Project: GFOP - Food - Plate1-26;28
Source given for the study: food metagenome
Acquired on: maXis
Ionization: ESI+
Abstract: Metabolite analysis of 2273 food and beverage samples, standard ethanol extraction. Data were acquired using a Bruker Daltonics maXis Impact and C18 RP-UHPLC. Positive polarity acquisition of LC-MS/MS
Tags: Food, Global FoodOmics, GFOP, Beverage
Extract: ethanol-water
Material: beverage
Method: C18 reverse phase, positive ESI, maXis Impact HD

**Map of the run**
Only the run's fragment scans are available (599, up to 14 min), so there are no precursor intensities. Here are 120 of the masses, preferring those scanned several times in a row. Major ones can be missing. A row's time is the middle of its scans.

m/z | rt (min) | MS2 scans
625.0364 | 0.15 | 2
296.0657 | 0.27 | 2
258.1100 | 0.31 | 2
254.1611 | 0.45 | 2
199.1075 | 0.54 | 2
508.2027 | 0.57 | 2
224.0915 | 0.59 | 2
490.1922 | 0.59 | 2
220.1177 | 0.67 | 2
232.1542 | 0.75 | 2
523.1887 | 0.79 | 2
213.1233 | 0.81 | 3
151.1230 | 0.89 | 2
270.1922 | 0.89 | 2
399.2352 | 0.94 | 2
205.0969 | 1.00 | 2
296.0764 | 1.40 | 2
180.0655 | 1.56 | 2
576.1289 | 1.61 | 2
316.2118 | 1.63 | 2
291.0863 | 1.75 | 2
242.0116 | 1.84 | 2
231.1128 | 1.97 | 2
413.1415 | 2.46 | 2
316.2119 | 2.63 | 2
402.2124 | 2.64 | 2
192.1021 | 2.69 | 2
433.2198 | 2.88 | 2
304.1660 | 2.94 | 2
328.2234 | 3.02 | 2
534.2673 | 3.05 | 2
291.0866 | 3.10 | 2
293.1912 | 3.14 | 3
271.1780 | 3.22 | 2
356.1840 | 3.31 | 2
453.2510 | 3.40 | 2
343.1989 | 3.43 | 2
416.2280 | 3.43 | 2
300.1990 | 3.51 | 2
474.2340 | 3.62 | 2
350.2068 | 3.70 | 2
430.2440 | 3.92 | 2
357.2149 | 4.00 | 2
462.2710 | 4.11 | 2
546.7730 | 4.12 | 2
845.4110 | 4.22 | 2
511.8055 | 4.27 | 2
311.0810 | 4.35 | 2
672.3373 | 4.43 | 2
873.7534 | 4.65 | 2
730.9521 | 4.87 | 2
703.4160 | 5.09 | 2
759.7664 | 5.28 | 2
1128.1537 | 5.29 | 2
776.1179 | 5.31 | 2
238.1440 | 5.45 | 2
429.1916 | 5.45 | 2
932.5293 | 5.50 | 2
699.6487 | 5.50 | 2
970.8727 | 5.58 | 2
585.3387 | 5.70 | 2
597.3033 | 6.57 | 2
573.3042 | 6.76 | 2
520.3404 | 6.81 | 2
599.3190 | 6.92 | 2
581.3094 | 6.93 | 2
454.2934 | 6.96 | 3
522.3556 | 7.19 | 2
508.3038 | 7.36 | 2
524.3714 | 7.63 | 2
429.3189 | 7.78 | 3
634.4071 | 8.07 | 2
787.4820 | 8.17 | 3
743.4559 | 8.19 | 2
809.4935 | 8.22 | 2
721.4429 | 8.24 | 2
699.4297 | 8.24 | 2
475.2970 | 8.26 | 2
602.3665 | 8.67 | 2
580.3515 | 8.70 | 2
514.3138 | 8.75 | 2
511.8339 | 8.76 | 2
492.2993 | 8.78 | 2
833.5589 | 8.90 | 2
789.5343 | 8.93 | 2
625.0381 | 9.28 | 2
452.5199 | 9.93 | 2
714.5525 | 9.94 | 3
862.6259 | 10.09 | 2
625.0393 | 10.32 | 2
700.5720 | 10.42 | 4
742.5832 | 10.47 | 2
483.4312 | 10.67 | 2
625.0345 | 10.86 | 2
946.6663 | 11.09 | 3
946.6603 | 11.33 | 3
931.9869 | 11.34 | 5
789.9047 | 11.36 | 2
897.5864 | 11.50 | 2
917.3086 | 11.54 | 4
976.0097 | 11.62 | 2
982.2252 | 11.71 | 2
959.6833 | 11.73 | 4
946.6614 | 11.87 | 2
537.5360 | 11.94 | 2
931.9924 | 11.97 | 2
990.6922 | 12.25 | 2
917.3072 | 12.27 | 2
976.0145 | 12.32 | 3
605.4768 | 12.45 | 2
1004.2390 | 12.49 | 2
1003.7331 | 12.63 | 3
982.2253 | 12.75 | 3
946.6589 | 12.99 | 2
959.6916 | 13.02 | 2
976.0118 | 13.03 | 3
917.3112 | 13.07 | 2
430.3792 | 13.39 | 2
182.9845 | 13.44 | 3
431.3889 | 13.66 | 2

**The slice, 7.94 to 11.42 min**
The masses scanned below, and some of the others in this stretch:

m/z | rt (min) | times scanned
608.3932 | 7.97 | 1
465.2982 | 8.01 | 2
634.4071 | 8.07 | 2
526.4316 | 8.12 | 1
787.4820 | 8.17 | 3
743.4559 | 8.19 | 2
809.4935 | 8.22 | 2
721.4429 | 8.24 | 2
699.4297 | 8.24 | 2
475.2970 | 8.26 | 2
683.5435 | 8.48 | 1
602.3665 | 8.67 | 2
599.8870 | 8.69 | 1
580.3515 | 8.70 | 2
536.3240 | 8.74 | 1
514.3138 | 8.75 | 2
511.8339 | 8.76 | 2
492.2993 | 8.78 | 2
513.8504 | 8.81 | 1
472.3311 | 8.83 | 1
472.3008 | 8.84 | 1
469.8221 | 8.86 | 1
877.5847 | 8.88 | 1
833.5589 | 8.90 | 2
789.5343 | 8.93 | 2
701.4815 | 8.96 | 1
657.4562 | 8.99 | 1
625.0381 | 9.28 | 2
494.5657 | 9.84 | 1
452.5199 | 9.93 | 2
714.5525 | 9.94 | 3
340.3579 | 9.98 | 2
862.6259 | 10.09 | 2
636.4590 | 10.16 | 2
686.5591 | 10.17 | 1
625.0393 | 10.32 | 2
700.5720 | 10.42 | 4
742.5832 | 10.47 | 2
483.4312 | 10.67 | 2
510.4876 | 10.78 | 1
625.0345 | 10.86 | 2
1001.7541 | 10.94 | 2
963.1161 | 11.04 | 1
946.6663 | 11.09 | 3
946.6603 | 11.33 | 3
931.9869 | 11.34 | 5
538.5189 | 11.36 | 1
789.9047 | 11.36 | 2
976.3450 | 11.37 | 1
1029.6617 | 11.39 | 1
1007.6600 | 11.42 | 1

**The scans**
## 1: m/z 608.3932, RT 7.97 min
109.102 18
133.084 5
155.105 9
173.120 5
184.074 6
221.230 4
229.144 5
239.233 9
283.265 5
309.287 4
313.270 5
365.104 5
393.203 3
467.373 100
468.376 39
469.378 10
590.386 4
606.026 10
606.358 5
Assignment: Mass differences fit C2H8NO4P to 467.373. Composition C30H59NO9P+; not identified further. Estimated probability 0.93. Likely class: Glycerophospholipids. This scan alone may not settle the call.

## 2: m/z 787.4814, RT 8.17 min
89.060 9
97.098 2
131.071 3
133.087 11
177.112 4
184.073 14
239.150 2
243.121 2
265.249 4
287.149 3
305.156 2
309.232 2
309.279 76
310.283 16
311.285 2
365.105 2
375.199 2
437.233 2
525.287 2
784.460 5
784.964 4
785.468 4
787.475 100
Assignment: Fragments with one fitting formula: 133.087 C6H13O3+, 89.060 C4H9O2+. No confident formula. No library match.

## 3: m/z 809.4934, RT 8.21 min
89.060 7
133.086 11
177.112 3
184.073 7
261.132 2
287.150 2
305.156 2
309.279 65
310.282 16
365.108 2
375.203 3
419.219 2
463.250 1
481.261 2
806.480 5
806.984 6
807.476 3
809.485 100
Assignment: Fragments with one fitting formula: 133.086 C6H13O3+, 89.060 C4H9O2+. Often a marker: 133.086 (polyethylene glycol unit); isomers are possible. No confident formula. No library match.

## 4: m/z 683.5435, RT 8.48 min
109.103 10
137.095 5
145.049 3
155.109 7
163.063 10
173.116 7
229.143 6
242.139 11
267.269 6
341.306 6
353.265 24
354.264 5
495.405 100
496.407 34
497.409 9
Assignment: Composition C38H76NaO8+; not identified further. This scan alone may not settle the call.

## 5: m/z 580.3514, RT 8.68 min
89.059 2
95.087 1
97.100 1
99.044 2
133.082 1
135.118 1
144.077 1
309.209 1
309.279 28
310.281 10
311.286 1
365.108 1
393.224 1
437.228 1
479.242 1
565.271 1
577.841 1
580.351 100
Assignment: Fragments with one fitting formula: 99.044 C5H7O2+, 89.059 C4H9O2+. No confident formula. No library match.

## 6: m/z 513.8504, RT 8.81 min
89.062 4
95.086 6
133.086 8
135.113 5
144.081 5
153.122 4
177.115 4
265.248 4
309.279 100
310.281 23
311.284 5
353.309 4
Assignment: Fragments with one fitting formula: 144.081 C10H10N+, 133.086 C6H13O3+, 95.086 C7H11+. No confident formula. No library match.

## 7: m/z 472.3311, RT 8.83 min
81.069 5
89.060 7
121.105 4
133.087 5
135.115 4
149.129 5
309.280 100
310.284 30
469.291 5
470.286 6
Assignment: Fragments with one fitting formula: 149.129 C6H17N2O2+, 89.060 C4H9O2+. No confident formula. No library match.

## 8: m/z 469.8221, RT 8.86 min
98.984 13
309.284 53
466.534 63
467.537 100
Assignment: Reads as inorganic or metal-containing ion. Estimated probability 0.65.

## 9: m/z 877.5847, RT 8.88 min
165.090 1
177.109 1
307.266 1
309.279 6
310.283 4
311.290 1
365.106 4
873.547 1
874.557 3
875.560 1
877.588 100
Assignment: Best ion formula, uncertain: C44H86NaO15+. Another ion of the same compound would help confirm this.

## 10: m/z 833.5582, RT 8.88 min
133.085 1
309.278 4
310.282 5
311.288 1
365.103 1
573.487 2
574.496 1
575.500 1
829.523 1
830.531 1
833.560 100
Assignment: Best ion formula, uncertain: C42H82NaO14+. Another ion of the same compound would help confirm this.

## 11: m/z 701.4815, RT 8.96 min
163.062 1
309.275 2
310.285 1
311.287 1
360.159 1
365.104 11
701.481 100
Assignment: Likely formula C36H70O11 ([M+Na]+, ion C36H70NaO11+). Another ion of the same compound would help confirm this. Estimated probability 0.82.

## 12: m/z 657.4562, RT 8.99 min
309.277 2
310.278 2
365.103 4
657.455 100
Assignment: Best ion formula, uncertain: C34H66NaO10+. Another ion of the same compound would help confirm this.

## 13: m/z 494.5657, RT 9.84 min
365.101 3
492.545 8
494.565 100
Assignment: Composition C34H72N+; not identified further. This scan alone may not settle the call.

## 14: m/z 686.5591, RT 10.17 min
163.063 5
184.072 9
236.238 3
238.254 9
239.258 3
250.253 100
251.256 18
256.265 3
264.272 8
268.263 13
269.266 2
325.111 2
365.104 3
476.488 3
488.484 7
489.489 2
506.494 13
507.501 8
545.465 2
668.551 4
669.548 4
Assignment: Mass differences fit C6H12O6 to 506.494. Peaks explained: 506.494 C33H64NO2+, 250.253 C17H32N+. Tentatively the lipid HexCer 33:1;O2 (C39H75NO8, [M+H]+). Estimated probability 0.56.

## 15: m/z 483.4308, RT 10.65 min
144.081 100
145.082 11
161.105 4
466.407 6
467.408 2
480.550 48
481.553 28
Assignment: Tentatively Tryptamide 482.4, CCCCCCCCCCCCCCCCCCCCCC(=O)NCCc1c[nH]c2ccccc12 or a related isomer (C32H54N2O, [M+H]+). Estimated probability 0.57. Likely class: Indoles and derivatives. This scan alone may not settle the call.

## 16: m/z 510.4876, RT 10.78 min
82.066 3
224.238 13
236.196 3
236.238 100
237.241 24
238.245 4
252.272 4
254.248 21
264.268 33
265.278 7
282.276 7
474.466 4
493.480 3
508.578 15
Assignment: Peaks explained: 264.268 C18H34N+, 254.248 C16H32NO+, 236.238 C16H30N+, 224.238 C15H30N+. Probably Cer 32:1;O2, C32H63NO3, as [M+H]+. Estimated probability 0.82.

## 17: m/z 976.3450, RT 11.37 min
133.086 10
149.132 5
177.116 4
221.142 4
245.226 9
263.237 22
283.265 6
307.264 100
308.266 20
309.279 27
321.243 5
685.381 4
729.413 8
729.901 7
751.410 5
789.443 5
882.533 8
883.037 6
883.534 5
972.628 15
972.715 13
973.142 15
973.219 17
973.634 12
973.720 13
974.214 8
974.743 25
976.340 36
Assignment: Fragments with one fitting formula: 149.132 C11H17+, 133.086 C6H13O3+. No confident formula. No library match.

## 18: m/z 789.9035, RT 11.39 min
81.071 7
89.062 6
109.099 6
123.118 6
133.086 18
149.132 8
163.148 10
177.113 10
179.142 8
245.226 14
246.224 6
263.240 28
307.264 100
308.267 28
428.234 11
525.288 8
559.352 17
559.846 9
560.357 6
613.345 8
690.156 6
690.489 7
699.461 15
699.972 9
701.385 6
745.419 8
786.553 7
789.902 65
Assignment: Fragments with one fitting formula: 163.148 C12H19+, 149.132 C11H17+, 123.118 C9H15+, 81.071 C6H9+. No confident formula. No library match.

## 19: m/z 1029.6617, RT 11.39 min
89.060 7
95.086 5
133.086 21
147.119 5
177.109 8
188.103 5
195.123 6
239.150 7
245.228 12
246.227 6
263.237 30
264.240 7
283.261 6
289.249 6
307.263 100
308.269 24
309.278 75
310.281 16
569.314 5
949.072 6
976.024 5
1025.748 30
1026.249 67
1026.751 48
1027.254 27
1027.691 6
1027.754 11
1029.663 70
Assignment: Fragments with one fitting formula: 133.086 C6H13O3+, 95.086 C7H11+, 89.060 C4H9O2+. Often a marker: 133.086 (polyethylene glycol unit); isomers are possible. No confident formula. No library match.

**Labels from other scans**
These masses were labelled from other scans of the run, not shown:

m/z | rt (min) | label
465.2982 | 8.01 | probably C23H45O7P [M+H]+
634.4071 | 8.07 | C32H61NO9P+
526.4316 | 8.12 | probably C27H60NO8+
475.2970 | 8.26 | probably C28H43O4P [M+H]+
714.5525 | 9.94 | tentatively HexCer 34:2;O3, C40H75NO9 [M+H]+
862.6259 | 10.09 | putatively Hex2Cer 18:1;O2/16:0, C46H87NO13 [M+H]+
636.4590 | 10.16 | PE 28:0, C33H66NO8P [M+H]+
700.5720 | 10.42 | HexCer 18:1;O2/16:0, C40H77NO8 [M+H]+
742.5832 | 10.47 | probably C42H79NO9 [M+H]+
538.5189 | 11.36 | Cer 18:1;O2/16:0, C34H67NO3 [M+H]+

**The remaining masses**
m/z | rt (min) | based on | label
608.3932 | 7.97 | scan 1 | probably C30H59NO9P+
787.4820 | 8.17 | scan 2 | no label
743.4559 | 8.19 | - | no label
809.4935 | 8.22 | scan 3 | no label
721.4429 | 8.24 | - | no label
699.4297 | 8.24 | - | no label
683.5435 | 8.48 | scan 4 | probably C38H76NaO8+
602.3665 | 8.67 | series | probably an ethoxylated polymer, in a series with steps of C2H4O
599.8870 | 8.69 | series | probably an ethoxylated polymer, in a series with steps of C2H4O
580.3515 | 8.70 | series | probably an ethoxylated polymer, in a series with steps of C2H4O
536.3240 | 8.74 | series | probably an ethoxylated polymer, in a series with steps of C2H4O
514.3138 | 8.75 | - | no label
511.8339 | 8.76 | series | probably an ethoxylated polymer, in a series with steps of C2H4O
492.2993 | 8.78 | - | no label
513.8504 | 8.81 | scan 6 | no label
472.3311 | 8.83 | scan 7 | no label
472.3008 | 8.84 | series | probably an ethoxylated polymer, in a series with steps of C2H4O
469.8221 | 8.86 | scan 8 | probably an inorganic or metal-containing ion
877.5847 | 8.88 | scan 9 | tentatively C44H86NaO15+
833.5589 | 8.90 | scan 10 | tentatively C42H82NaO14+
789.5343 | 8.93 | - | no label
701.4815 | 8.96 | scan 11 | probably C36H70O11 [M+Na]+
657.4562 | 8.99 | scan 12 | tentatively C34H66NaO10+
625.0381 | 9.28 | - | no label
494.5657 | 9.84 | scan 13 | probably C34H72N+
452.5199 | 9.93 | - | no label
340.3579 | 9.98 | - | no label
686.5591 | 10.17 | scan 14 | tentatively HexCer 33:1;O2, C39H75NO8 [M+H]+
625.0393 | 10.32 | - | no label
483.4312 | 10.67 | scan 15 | tentatively Tryptamide 482.4 or an isomer, C32H54N2O [M+H]+
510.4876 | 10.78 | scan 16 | likely Cer 32:1;O2, C32H63NO3 [M+H]+
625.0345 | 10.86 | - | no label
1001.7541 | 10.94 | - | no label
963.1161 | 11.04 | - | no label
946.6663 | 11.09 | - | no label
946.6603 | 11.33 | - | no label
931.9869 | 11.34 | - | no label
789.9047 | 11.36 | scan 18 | no label
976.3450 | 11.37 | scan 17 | no label
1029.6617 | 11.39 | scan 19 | no label
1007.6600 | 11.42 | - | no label